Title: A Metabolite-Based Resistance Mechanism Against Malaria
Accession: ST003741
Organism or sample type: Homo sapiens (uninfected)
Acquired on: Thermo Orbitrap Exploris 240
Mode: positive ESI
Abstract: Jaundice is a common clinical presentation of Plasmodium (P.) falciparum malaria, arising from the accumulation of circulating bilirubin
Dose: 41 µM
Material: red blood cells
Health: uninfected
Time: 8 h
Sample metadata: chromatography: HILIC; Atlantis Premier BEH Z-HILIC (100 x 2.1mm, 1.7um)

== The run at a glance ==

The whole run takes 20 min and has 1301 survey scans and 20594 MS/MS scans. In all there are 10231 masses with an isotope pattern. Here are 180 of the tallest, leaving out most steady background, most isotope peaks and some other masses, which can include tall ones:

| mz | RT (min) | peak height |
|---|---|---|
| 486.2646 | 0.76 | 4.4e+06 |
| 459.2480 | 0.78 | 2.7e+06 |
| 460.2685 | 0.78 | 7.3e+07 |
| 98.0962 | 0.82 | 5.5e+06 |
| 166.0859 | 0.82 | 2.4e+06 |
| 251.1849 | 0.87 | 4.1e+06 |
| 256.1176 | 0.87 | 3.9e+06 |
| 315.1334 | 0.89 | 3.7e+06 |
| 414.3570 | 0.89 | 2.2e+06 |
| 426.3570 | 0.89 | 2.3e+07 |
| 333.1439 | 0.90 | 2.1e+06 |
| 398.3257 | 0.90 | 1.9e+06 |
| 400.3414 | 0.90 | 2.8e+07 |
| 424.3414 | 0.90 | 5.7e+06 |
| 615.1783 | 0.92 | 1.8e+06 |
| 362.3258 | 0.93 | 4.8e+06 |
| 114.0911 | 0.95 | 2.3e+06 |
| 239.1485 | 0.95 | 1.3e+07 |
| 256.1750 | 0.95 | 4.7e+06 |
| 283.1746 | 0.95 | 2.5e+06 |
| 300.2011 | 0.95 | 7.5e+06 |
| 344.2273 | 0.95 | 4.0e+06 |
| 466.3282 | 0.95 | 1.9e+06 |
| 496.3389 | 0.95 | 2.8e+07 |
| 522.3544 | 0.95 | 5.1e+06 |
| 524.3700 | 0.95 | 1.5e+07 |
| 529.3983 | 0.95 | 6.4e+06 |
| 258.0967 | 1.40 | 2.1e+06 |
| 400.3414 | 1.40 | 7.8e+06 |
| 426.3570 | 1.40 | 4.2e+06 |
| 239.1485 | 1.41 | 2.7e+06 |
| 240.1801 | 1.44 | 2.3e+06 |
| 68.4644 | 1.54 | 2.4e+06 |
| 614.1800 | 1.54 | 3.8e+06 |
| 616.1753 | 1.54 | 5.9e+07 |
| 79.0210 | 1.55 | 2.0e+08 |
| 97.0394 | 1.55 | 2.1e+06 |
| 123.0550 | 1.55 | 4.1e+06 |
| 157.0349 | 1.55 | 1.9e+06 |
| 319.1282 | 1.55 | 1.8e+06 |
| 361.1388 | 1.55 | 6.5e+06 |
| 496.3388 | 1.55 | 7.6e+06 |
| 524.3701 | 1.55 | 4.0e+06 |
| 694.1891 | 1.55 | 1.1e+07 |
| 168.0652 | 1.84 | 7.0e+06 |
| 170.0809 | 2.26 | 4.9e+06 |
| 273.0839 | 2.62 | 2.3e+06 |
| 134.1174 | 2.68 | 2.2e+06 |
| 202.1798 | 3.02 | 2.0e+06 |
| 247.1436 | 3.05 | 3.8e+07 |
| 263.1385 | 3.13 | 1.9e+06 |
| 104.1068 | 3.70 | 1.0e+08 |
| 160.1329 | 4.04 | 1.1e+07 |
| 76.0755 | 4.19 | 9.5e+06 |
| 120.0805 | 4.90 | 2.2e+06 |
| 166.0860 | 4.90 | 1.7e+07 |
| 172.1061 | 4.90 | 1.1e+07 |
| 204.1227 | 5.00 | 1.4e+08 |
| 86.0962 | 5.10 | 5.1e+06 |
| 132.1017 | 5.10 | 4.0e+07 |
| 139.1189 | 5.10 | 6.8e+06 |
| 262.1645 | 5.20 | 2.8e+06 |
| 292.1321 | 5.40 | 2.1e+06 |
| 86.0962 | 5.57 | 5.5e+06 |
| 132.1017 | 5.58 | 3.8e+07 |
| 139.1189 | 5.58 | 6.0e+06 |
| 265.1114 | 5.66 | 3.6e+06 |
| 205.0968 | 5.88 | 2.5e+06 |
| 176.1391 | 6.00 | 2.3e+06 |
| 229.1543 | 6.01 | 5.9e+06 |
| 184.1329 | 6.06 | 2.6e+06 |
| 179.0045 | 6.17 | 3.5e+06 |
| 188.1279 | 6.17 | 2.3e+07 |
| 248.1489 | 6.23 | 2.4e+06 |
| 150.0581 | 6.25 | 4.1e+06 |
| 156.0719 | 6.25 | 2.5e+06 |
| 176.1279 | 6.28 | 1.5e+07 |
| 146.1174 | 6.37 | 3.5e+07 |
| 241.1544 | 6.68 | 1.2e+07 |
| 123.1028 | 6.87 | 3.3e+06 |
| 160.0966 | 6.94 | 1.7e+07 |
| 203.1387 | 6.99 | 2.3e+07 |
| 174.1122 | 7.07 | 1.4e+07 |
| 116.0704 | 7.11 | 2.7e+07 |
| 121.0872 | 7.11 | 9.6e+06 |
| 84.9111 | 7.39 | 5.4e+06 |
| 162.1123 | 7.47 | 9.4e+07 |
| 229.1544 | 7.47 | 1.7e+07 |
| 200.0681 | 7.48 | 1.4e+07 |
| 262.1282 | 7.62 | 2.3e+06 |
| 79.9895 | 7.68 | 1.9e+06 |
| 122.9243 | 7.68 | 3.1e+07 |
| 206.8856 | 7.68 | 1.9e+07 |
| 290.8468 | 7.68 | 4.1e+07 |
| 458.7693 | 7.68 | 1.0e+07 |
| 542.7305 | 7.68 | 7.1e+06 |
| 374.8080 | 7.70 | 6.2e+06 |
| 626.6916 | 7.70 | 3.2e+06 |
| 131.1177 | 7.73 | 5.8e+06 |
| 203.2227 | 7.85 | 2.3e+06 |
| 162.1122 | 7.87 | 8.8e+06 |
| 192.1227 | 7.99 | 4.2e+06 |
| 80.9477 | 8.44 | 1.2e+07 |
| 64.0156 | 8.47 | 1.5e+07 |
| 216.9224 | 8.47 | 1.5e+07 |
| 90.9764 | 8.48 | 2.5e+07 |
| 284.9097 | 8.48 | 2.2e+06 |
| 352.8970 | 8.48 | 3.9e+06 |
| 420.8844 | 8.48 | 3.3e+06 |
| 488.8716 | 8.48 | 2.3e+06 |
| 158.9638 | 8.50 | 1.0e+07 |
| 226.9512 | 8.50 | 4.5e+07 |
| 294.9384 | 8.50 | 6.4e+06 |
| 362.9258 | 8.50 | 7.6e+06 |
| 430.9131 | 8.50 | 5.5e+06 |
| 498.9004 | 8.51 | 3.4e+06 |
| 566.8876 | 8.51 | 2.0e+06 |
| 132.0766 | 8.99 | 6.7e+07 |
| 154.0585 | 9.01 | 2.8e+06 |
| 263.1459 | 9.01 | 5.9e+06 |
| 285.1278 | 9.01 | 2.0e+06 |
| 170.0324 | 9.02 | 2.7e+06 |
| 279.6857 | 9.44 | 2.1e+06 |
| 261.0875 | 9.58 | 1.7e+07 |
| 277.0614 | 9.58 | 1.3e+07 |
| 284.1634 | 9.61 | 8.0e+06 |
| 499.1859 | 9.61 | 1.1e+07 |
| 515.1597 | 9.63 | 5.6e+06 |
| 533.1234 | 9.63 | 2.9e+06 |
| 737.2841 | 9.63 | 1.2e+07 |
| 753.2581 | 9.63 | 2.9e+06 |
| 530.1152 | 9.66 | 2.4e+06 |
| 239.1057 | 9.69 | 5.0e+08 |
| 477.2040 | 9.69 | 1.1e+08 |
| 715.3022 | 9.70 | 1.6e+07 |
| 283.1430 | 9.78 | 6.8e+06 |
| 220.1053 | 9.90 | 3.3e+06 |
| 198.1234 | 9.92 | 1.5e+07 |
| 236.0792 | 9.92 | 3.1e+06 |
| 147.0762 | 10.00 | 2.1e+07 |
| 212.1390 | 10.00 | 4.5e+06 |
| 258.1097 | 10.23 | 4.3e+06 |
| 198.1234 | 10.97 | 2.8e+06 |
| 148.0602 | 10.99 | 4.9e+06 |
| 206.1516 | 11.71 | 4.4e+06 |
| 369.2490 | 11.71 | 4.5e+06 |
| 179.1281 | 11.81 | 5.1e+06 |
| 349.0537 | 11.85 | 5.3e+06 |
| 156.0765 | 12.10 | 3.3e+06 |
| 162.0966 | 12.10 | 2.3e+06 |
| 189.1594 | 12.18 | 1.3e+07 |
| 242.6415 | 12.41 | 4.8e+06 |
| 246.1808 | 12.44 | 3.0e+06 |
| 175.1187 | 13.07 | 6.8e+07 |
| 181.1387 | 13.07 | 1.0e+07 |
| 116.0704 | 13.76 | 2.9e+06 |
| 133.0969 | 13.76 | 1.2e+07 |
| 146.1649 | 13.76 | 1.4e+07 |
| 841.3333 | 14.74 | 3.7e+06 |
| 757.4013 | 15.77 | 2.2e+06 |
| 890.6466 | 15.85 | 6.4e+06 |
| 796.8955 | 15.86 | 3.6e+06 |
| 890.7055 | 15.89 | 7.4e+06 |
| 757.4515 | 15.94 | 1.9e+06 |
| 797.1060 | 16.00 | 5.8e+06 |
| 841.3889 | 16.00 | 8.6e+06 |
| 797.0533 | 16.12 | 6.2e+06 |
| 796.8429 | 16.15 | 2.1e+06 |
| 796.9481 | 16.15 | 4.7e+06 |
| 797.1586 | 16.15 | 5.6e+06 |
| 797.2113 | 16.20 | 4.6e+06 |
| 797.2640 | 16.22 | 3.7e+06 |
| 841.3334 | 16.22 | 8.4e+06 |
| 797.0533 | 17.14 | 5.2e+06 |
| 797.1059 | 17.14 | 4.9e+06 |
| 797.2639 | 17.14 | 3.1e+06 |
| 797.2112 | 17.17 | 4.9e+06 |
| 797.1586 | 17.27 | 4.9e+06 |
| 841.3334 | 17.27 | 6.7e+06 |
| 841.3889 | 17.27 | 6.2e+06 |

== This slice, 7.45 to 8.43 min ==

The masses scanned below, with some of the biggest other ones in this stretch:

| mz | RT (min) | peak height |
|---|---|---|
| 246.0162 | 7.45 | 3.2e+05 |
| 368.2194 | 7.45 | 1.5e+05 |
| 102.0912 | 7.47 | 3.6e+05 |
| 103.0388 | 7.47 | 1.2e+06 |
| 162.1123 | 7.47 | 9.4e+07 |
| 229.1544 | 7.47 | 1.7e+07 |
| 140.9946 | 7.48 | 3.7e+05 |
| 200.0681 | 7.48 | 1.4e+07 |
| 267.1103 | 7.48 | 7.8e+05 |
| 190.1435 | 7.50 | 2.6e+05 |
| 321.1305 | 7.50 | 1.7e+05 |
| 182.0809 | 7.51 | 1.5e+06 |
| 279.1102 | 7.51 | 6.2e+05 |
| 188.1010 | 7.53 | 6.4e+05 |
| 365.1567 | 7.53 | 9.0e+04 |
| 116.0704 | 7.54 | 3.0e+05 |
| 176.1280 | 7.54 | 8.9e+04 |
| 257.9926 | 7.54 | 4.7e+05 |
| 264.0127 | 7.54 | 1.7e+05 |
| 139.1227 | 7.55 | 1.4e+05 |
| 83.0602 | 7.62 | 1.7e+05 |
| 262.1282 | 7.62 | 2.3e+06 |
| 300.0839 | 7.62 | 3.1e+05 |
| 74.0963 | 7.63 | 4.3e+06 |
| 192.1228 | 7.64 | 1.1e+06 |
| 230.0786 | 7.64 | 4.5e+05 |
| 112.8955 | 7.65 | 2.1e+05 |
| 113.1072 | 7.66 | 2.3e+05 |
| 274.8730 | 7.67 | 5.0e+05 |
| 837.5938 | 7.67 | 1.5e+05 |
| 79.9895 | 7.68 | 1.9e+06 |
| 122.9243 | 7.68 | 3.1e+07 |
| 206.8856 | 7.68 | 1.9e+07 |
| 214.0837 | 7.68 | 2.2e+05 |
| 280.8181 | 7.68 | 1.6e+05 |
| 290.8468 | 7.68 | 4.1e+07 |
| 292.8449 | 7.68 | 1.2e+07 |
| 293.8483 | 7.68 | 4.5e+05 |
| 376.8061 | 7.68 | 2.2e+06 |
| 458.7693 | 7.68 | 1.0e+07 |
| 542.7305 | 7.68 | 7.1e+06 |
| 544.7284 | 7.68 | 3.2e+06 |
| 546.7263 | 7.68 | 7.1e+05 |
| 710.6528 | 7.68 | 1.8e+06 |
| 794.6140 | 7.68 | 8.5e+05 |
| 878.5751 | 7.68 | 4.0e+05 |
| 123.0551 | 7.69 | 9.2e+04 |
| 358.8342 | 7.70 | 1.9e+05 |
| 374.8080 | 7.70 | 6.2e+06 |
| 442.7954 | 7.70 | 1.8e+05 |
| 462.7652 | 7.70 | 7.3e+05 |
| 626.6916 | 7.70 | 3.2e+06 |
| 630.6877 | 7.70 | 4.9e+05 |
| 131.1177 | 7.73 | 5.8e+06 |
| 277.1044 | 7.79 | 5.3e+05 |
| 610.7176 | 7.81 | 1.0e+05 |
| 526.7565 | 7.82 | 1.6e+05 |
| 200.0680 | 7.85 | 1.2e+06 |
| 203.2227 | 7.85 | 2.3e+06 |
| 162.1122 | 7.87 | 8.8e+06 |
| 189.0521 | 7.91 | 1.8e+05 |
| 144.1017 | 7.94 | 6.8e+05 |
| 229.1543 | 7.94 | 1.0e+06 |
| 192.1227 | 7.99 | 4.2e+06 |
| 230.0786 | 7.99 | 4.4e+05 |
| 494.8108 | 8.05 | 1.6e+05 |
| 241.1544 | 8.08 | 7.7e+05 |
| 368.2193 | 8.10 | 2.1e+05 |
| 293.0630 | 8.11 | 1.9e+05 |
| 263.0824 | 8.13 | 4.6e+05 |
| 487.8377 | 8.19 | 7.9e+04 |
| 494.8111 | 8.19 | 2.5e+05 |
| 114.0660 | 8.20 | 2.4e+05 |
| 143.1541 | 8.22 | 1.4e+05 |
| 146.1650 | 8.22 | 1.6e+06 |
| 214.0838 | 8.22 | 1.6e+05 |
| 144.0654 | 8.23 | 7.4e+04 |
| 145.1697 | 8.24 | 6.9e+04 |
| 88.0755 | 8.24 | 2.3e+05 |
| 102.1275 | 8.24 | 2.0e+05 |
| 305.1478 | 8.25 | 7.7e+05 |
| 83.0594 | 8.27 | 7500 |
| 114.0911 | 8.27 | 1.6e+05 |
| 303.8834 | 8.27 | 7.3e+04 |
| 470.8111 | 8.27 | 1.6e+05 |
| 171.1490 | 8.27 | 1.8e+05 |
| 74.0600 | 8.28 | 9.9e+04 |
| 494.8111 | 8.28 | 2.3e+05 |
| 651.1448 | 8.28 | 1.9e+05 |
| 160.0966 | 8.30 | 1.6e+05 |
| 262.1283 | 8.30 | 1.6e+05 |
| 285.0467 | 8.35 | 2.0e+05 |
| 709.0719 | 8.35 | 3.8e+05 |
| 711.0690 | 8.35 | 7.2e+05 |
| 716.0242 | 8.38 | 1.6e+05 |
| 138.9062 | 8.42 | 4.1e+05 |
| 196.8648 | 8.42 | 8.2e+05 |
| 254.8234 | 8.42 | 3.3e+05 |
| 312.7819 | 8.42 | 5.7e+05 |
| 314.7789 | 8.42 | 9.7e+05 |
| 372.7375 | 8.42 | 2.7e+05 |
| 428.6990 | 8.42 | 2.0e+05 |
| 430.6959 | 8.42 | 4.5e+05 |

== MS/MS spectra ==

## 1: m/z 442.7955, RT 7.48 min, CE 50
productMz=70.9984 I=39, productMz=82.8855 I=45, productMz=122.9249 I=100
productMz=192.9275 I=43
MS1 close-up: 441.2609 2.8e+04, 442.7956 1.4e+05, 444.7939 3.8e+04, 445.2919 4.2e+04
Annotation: Reads as inorganic or metal-containing ion. Confidence 0.65.

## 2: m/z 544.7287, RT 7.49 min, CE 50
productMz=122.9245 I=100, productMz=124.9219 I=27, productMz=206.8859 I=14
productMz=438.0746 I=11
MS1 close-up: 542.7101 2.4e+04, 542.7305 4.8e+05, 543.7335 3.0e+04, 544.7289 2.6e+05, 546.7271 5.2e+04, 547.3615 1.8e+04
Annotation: Reads as inorganic or metal-containing ion. Confidence 0.80.

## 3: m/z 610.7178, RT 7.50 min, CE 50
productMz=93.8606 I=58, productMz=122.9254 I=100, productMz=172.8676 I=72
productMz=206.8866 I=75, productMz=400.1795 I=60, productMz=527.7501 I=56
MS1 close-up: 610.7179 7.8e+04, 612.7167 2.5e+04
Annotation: Reads as inorganic or metal-containing ion. Confidence 0.65.

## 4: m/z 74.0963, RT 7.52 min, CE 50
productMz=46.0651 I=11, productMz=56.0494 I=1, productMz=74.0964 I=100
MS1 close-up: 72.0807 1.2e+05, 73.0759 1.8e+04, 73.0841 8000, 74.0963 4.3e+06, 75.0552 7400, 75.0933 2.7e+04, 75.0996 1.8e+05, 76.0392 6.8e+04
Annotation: Ion formula C4H12N+; adduct and structure open. Confidence 1.00. Class: Organonitrogen compounds. Possibly formed in the source.
Assigned peaks: 46.0651 C2H8N+ (loss of C2H4); 74.0964 C4H12N+ (precursor)

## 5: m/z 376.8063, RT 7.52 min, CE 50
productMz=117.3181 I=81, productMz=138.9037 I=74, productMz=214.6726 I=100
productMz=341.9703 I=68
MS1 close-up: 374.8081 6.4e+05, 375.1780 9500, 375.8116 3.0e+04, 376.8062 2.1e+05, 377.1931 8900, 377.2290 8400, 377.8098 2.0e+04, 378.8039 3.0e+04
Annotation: Reads as inorganic or metal-containing ion. This scan alone may not settle the call. Confidence 0.78.

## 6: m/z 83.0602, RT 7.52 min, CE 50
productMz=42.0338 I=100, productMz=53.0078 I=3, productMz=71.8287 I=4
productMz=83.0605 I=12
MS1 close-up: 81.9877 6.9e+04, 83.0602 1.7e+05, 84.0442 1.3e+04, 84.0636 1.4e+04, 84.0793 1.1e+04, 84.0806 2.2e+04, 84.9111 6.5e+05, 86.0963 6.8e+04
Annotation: Ion formula C4H7N2+; adduct and structure open. This scan alone may not settle the call. Confidence 0.97.
Assigned peaks: 42.0338 C2H4N+ (loss of C2H3N); 83.0605 C4H7N2+ (precursor)

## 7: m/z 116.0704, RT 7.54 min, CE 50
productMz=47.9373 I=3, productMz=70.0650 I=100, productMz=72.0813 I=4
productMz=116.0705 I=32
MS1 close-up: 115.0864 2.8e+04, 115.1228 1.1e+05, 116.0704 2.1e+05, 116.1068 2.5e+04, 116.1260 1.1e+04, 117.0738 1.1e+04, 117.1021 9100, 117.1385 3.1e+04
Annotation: C5H10NO2+; most likely C5H9NO2 as [M+H]+. No structure assigned. Confidence 0.77. Class: Carboxylic acids and derivatives.
Assigned peaks: 70.0650 C4H8N+ (loss of CH2O2); 72.0813 C4H10N+ (loss of CO2); 116.0705 C5H10NO2+ (precursor)
Candidates for C5H9NO2 [M+H]+, with the chance of each: 0.37 Proline, O=C(O)C1CCCN1; 0.63 other

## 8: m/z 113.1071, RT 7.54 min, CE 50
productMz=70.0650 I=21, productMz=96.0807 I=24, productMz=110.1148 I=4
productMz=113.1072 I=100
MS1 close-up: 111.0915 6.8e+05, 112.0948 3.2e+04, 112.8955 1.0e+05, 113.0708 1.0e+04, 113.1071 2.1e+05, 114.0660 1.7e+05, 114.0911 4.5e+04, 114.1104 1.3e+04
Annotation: C6H13N2+; most likely C6H12N2 as [M+H]+. No structure assigned. Confidence 0.90.
Assigned peaks: 70.0650 C4H8N+ (loss of C2H5N); 96.0807 C6H10N+ (loss of NH3); 113.1072 C6H13N2+ (precursor)

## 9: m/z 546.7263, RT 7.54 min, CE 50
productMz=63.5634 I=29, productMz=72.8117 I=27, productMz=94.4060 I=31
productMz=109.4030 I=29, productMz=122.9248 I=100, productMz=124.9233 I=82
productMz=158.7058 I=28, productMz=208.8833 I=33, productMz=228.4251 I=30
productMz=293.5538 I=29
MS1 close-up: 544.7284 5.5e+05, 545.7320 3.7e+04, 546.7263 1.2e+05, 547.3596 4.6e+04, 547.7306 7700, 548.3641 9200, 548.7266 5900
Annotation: Reads as inorganic or metal-containing ion. This scan alone may not settle the call. Confidence 0.78.

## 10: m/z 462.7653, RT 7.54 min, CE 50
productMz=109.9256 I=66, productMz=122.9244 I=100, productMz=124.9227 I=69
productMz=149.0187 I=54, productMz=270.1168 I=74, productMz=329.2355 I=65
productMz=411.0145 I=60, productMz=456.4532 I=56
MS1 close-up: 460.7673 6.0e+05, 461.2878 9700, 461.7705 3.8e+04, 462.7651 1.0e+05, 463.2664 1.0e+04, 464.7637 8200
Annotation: Reads as inorganic or metal-containing ion. This scan alone may not settle the call. Confidence 0.78.

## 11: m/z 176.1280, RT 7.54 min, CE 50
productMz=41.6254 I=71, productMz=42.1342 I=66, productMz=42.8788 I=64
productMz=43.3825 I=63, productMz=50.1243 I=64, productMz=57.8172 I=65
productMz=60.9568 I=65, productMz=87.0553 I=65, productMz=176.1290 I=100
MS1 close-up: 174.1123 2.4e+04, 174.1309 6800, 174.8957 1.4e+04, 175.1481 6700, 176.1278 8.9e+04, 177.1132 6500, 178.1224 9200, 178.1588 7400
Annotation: Ion formula C8H18NO3+; adduct and structure open. This scan alone may not settle the call. Much of the strong signal is not assigned to this ion.

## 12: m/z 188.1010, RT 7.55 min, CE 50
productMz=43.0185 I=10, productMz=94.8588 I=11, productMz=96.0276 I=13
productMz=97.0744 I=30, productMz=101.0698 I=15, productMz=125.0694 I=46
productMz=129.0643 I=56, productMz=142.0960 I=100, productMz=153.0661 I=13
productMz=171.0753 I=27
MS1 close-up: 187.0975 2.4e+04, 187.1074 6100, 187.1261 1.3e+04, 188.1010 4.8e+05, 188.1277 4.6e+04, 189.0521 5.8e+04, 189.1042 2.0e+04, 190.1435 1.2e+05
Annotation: Mass differences fit NH3 to 171.0753, CH2O2 to 142.0960.

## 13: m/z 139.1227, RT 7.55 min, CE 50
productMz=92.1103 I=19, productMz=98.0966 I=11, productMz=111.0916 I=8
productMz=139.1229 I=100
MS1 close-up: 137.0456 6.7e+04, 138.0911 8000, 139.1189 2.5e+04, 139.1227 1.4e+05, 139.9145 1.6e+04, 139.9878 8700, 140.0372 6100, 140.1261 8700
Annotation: Ion formula C8H15N2+; adduct and structure open. Confidence 0.99.
Assigned peaks: 98.0966 C6H12N+ (loss of C2H3N); 111.0916 C6H11N2+ (loss of C2H4); 139.1229 C8H15N2+ (precursor)

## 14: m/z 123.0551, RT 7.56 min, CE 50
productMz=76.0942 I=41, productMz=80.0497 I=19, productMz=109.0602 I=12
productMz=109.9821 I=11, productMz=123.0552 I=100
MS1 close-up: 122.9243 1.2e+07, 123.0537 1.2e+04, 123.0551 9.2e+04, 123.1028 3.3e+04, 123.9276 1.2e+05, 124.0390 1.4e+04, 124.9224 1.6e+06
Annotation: Tentative composition C6H7N2O+. The spectrum may be mixed.

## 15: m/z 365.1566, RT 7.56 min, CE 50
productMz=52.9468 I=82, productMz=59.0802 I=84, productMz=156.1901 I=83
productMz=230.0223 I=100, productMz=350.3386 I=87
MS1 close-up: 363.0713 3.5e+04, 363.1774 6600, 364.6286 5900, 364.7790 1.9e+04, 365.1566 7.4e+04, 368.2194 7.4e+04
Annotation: Tentative composition C14H30KO8+. Another ion of the same compound would help confirm this. Much of the strong signal is not assigned to this ion.

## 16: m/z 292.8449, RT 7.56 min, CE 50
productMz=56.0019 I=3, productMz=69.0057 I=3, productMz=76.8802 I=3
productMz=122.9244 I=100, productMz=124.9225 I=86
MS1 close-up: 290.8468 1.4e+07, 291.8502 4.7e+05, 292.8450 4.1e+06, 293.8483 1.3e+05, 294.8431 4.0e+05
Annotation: Reads as inorganic or metal-containing ion. Confidence 0.65.

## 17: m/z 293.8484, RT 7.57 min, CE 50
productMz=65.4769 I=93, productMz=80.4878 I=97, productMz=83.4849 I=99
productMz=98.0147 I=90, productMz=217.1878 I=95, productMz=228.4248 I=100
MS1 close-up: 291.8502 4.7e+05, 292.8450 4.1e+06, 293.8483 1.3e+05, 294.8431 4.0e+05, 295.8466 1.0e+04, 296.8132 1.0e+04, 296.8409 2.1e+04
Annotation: Reads as inorganic or metal-containing ion. This scan alone may not settle the call. Confidence 0.78.

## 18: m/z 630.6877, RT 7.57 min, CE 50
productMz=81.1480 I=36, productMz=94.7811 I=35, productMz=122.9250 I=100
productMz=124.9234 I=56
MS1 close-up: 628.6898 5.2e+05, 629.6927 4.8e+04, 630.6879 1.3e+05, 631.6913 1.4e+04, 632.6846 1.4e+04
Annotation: Reads as inorganic or metal-containing ion. This scan alone may not settle the call. Confidence 0.78.

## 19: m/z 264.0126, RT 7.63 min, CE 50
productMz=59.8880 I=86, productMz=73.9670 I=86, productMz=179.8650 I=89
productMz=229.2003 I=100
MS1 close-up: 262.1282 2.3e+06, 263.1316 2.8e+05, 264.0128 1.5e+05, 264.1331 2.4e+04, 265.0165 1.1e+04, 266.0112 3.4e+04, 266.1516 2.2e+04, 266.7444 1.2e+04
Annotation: Reads as inorganic or metal-containing ion. Confidence 0.65.

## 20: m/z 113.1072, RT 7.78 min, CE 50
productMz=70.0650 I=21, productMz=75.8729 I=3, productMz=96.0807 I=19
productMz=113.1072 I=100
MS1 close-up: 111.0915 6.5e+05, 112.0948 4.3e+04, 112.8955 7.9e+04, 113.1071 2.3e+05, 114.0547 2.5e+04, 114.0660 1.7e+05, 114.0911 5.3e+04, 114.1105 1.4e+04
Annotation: C6H13N2+; most likely C6H12N2 as [M+H]+. No structure assigned. Confidence 0.79.
Assigned peaks: 70.0650 C4H8N+ (loss of C2H5N); 96.0807 C6H10N+ (loss of NH3); 113.1072 C6H13N2+ (precursor)

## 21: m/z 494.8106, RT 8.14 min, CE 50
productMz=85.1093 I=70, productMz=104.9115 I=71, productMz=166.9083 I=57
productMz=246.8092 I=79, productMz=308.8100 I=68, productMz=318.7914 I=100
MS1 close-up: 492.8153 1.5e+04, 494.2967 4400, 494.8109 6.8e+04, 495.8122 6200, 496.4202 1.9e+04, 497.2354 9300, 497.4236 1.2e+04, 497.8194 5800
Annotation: Reads as inorganic or metal-containing ion. Confidence 0.65.

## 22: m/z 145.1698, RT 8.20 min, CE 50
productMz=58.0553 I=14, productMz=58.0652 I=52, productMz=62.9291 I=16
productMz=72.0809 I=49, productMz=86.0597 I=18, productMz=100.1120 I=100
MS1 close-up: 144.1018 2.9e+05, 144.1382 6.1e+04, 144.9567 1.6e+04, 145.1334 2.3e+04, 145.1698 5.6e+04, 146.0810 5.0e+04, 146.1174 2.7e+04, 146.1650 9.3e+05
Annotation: C8H21N2+; most likely C8H20N2 as [M+H]+. No structure assigned. Confidence 0.84. Class: Organonitrogen compounds. The spectrum may be mixed.
Assigned peaks: 58.0652 C3H8N+ (loss of C5H13N); 72.0809 C4H10N+ (loss of C4H11N); 100.1120 C6H14N+ (loss of C2H7N)

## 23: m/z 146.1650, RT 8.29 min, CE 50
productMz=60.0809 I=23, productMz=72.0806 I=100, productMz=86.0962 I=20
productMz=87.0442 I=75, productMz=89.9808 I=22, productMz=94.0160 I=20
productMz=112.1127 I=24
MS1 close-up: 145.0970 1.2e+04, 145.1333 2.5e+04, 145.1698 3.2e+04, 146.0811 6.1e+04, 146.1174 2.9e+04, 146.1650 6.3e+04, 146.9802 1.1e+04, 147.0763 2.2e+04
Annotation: Likely spermidine, NCCCCNCCCN or a close isomer (C7H19N3, [M+H]+). Confidence 0.83. Class: Organonitrogen compounds. The spectrum may be mixed.
Assigned peaks: 60.0809 C3H10N+ (loss of C4H10N2); 72.0806 C4H10N+ (loss of C3H10N2); 86.0962 C5H12N+ (loss of C2H8N2)
Candidates for C7H19N3 [M+H]+, with the chance of each: 0.44 spermidine, NCCCCNCCCN; 0.56 other

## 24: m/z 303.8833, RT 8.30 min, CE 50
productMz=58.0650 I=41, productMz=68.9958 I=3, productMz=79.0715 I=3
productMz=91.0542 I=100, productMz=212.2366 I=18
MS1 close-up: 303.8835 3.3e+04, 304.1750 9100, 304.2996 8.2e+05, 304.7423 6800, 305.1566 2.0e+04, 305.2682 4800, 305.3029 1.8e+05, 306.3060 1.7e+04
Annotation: Fragments with one fitting formula: 91.0542 C7H7+, 58.0650 C3H8N+. The spectrum may be mixed.

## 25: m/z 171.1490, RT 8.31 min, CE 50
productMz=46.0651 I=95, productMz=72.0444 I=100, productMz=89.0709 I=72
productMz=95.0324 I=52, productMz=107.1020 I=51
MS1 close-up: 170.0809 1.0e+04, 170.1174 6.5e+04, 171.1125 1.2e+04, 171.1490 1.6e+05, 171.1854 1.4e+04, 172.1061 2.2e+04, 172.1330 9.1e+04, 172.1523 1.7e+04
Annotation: C9H19N2O+; most likely C9H18N2O as [M+H]+. No structure assigned. Confidence 0.76. Class: Organic carbonic acids and derivatives.
Assigned peaks: 46.0651 C2H8N+ (loss of C7H11NO); 72.0444 C3H6NO+ (loss of C6H13N); 89.0709 C3H9N2O+ (loss of C6H10)
Candidates for C9H18N2O [M+H]+, with the chance of each: 0.15 3-Cyclohexyl-1,1-dimethylurea, CN(C)C(=O)NC1CCCCC1; 0.85 other

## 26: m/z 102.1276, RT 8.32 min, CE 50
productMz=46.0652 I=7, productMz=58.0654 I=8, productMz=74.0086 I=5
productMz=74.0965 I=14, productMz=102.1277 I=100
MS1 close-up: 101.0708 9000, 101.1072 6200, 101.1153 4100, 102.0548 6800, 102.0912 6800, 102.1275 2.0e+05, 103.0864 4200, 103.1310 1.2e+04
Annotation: Likely Triethylamine, CCN(CC)CC (C6H15N, [M+H]+). Confidence 0.71. Class: Organonitrogen compounds.
Assigned peaks: 46.0652 C2H8N+ (loss of C4H8); 58.0654 C3H8N+ (loss of C3H8); 74.0965 C4H12N+ (loss of C2H4); 102.1277 C6H16N+ (precursor)
Candidates for C6H15N [M+H]+, with the chance of each: 0.71 Triethylamine, CCN(CC)CC; 0.29 other

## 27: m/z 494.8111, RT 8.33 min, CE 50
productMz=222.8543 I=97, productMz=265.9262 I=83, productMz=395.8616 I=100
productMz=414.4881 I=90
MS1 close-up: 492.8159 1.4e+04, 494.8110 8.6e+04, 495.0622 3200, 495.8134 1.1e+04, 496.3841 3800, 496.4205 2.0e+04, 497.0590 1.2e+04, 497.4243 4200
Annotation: Reads as inorganic or metal-containing ion. Confidence 0.65.

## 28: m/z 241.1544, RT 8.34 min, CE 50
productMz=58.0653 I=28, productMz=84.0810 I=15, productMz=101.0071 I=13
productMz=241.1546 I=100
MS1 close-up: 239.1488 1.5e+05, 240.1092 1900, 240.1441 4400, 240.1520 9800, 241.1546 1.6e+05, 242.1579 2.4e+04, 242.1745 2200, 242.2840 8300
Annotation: Tentative composition C12H21N2O3+. Confidence 0.52.
Assigned peaks: 58.0653 C3H8N+ (loss of C9H13NO3); 84.0810 C5H10N+ (loss of C7H11NO3); 241.1546 C12H21N2O3+ (precursor)

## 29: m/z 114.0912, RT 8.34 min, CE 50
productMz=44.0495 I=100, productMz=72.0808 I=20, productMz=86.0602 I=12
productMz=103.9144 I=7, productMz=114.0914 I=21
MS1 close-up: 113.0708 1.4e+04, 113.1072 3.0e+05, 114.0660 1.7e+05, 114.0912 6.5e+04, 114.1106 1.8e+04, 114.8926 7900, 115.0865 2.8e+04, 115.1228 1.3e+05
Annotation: C6H12NO+; most likely C6H11NO as [M+H]+. No structure assigned. Confidence 0.73. The spectrum may be mixed.
Assigned peaks: 44.0495 C2H6N+ (loss of C4H6O); 72.0808 C4H10N+ (loss of C2H2O); 86.0602 C4H8NO+ (loss of C2H4); 114.0914 C6H12NO+ (precursor)
Candidates, with the chance of each: 0.06 N-ethyl-N-(2-hydroxyethyl)acetamide, CCN(CCO)C(C)=O as [M+H-H2O]+ (in silico); 0.05 1-(2,3-dimethylaziridin-1-yl)ethanone, CC(=O)N1C(C)C1C as [M+H]+; 0.05 N-acetylpyrrolidine, CC(=O)N1CCCC1 as [M+H]+; 0.84 other

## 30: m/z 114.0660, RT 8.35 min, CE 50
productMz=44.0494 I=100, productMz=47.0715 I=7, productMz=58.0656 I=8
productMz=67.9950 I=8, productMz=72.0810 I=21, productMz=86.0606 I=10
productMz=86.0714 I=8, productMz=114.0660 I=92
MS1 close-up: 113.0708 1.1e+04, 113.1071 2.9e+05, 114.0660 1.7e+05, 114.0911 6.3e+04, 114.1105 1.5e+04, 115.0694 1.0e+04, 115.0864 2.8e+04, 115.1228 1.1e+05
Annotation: Likely Creatinine, CN1CC(=O)NC1=N (C4H7N3O, [M+H]+). Confidence 0.87. Class: Carboxylic acids and derivatives.
Assigned peaks: 44.0494 C2H6N+ (loss of C2H2N2O); 58.0656 C3H8N+ (loss of CN2O); 86.0714 C3H8N3+ (loss of CO); 114.0660 C4H8N3O+ (precursor)
Candidates for C4H7N3O [M+H]+, with the chance of each: 0.87 Creatinine, CN1CC(=O)NC1=N; 0.13 other

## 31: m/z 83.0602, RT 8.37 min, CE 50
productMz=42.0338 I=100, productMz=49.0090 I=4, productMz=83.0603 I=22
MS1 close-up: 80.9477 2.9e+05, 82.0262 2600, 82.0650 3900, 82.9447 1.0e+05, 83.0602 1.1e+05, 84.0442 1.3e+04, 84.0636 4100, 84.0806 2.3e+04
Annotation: Ion formula C4H7N2+; adduct and structure open. This scan alone may not settle the call. Confidence 0.98. The spectrum may be mixed.
Assigned peaks: 42.0338 C2H4N+ (loss of C2H3N); 83.0603 C4H7N2+ (precursor)

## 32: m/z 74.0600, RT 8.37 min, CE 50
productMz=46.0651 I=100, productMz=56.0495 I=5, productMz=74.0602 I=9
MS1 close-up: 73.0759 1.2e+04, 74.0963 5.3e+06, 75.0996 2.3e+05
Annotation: Tentatively Dimethylformamide, CN(C)C=O (C3H7NO, [M+H]+). Confidence 0.53. The spectrum may be mixed.
Assigned peaks: 46.0651 C2H8N+ (loss of CO); 56.0495 C3H6N+ (loss of H2O); 74.0602 C3H8NO+ (precursor)
Candidates for C3H7NO [M+H]+, with the chance of each: 0.53 Dimethylformamide, CN(C)C=O; 0.13 N-Methylacetamide, CNC(C)=O; 0.04 Aminoacetone, CC(=O)CN; 0.03 Propanamide, CCC(N)=O; 0.27 other

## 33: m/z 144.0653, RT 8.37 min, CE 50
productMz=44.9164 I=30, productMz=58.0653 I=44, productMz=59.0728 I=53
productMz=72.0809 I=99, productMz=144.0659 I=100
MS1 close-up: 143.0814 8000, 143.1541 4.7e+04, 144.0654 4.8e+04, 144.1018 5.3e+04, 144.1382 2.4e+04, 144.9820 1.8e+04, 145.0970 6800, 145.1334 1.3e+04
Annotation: C6H10NO3+; most likely C6H9NO3 as [M+H]+. No structure assigned. Confidence 0.83. The spectrum may be mixed.
Assigned peaks: 58.0653 C3H8N+ (loss of C3H2O3); 72.0809 C4H10N+ (loss of C2O3); 144.0659 C6H10NO3+ (precursor)
Candidates for C6H9NO3 [M+H]+, with the chance of each: 0.47 Trimethadione, CN1C(=O)OC(C)(C)C1=O; 0.09 CN1CC2OC(=O)OC2C1; 0.05 4-methyl-1,4-oxazepane-2,7-dione, CN1CCC(=O)OC(=O)C1; 0.39 other

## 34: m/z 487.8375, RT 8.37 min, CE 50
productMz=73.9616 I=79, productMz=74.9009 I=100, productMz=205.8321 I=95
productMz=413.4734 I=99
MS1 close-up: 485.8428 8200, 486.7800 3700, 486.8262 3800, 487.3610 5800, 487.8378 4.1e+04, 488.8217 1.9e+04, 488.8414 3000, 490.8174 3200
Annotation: Reads as inorganic or metal-containing ion. Confidence 0.65.

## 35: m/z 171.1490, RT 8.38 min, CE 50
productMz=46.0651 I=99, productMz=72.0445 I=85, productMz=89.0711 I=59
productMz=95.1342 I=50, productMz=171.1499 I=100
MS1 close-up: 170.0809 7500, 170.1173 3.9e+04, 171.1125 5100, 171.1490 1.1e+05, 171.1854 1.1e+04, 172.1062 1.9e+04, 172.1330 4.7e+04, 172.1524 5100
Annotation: C9H19N2O+; most likely C9H18N2O as [M+H]+. No structure assigned. Confidence 0.81. Class: Organic carbonic acids and derivatives.
Assigned peaks: 46.0651 C2H8N+ (loss of C7H11NO); 72.0445 C3H6NO+ (loss of C6H13N); 89.0711 C3H9N2O+ (loss of C6H10); 171.1499 C9H19N2O+ (precursor)
Candidates for C9H18N2O [M+H]+, with the chance of each: 0.15 3-Cyclohexyl-1,1-dimethylurea, CN(C)C(=O)NC1CCCCC1; 0.85 other

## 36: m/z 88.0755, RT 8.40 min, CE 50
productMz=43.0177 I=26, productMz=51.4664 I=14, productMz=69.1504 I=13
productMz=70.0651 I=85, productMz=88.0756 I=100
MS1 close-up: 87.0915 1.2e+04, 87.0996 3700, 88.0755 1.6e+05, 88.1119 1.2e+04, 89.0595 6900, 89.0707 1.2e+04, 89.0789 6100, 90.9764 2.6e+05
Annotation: C4H10NO+; most likely C4H9NO as [M+H]+. No structure assigned. Confidence 0.88.
Assigned peaks: 43.0177 C2H3O+ (loss of C2H7N); 70.0651 C4H8N+ (loss of H2O); 88.0756 C4H10NO+ (precursor)
Candidates for C4H9NO [M+H]+, with the chance of each: 0.12 Dimethylacetamide, CC(=O)N(C)C; 0.07 3-aminobutan-2-one, CC(=O)C(C)N; 0.04 pyrrolidin-3-ol, OC1CCNC1; 0.03 2-(1-Aziridinyl)ethanol, OCCN1CC1; 0.74 other

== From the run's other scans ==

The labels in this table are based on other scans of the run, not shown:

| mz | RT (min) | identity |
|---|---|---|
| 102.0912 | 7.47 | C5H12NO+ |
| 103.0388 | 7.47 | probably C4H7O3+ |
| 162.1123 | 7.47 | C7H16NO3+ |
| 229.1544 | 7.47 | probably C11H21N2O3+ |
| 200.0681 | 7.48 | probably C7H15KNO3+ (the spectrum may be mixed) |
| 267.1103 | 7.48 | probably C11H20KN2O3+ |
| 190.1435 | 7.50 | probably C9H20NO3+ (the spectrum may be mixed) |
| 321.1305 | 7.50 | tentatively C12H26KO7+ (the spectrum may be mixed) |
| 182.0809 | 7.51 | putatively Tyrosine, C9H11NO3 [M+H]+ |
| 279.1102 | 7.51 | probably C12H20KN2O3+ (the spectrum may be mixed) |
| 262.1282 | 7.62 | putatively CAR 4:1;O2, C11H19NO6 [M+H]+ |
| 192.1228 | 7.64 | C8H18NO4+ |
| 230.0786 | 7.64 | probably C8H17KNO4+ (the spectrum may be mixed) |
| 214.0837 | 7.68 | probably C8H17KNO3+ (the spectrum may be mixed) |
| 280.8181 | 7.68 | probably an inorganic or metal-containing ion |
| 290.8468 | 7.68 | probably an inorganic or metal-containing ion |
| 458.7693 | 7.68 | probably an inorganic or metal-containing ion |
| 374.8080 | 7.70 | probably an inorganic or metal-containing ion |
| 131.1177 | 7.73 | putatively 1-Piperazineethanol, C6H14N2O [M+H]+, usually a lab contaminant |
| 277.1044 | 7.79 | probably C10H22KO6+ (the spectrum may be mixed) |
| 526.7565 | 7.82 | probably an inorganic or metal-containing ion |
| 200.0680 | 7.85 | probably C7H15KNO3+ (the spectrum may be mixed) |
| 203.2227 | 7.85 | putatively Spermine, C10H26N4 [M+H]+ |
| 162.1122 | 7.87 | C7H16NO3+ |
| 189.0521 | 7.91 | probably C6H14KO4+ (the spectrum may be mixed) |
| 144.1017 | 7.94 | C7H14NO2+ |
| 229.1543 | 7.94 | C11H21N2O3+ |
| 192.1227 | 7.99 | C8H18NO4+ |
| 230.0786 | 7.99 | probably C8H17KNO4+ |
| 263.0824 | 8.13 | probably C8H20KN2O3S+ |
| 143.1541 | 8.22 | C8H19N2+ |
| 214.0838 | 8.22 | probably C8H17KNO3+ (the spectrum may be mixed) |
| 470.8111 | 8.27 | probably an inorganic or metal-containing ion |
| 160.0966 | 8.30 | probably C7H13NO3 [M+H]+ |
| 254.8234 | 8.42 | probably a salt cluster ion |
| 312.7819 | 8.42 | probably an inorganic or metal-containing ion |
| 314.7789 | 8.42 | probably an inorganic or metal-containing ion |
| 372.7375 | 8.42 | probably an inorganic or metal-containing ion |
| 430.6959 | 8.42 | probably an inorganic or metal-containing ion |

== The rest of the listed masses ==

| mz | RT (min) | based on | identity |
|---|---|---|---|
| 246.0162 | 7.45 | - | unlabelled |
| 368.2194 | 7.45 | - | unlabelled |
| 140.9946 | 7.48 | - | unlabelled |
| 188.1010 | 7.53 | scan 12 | unlabelled |
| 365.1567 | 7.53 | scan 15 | tentatively C14H30KO8+ (the spectrum may be mixed) |
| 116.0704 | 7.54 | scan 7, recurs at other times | probably C5H9NO2 [M+H]+ (perhaps background, or a peak's tail) |
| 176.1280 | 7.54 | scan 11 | probably C8H18NO3+ (the spectrum may be mixed) |
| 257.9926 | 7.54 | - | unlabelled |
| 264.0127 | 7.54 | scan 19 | probably an inorganic or metal-containing ion |
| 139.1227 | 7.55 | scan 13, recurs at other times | C8H15N2+ (perhaps background, or a peak's tail) |
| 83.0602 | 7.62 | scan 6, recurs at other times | probably C4H7N2+ (perhaps background, or a peak's tail) |
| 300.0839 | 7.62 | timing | probably [M+K]+ of the molecule that gives 262.1282 (putatively CAR 4:1;O2) |
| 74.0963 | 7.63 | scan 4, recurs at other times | C4H12N+ (perhaps background, or a peak's tail) |
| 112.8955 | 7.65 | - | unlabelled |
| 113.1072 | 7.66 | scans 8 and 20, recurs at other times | probably C6H12N2 [M+H]+ (perhaps background, or a peak's tail) |
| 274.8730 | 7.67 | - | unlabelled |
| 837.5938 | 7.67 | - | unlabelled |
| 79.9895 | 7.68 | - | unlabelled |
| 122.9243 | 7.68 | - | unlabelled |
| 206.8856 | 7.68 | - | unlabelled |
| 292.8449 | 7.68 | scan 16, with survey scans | probably an isotope peak of 290.8468 |
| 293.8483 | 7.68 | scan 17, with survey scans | probably an isotope peak of 290.8468 |
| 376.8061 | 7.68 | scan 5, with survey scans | probably an isotope peak of 374.8080 |
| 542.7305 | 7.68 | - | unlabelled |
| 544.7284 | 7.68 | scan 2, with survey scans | probably an isotope peak of 542.7305 |
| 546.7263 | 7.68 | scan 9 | probably an inorganic or metal-containing ion |
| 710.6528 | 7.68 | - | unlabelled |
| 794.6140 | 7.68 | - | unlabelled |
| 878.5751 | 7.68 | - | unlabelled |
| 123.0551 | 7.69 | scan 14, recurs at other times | tentatively C6H7N2O+ (the spectrum may be mixed) (perhaps background, or a peak's tail) |
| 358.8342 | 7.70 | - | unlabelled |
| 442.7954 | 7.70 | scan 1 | probably an inorganic or metal-containing ion |
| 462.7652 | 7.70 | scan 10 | probably an inorganic or metal-containing ion |
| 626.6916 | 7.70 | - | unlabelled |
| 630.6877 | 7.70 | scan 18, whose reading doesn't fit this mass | unlabelled |
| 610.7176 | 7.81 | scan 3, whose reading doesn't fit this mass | unlabelled |
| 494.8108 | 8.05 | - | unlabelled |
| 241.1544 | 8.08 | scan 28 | tentatively C12H21N2O3+ |
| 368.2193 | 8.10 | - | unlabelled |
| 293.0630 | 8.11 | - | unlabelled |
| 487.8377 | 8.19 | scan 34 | probably an inorganic or metal-containing ion |
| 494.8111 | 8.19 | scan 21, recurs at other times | probably an inorganic or metal-containing ion (perhaps background, or a peak's tail) |
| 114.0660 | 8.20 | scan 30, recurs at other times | likely Creatinine, C4H7N3O [M+H]+ (perhaps background, or a peak's tail) |
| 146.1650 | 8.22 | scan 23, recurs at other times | likely spermidine or an isomer, C7H19N3 [M+H]+ (the spectrum may be mixed) (perhaps background, or a peak's tail) |
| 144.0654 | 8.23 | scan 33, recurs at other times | probably C6H9NO3 [M+H]+ (the spectrum may be mixed) (perhaps background, or a peak's tail) |
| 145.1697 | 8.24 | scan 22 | probably C8H20N2 [M+H]+ (the spectrum may be mixed) |
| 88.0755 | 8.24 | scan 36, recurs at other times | probably C4H9NO [M+H]+ (perhaps background, or a peak's tail) |
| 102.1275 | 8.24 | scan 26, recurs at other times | likely Triethylamine, C6H15N [M+H]+, usually a lab contaminant (perhaps background, or a peak's tail) |
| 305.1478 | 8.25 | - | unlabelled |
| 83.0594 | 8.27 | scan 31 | probably C4H7N2+ (the spectrum may be mixed) |
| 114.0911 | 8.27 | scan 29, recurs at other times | probably C6H11NO [M+H]+ (the spectrum may be mixed) (perhaps background, or a peak's tail) |
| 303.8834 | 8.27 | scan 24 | unlabelled |
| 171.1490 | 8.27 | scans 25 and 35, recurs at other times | probably C9H18N2O [M+H]+ (perhaps background, or a peak's tail) |
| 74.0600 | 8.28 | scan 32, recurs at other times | tentatively Dimethylformamide, C3H7NO [M+H]+ (the spectrum may be mixed), usually a lab contaminant (perhaps background, or a peak's tail) |
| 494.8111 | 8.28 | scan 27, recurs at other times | probably an inorganic or metal-containing ion (perhaps background, or a peak's tail) |
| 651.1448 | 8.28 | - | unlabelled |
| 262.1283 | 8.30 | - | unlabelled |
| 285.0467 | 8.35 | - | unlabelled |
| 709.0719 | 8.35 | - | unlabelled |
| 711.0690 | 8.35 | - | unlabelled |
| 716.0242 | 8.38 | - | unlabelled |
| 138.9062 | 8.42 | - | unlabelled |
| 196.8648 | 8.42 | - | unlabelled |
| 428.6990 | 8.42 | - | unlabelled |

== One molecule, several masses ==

- At 7.62 min, 2 masses probably come from one molecule, putatively CAR 4:1;O2 (C11H19NO6): 262.1282 [M+H]+ and 300.0839 [M+K]+.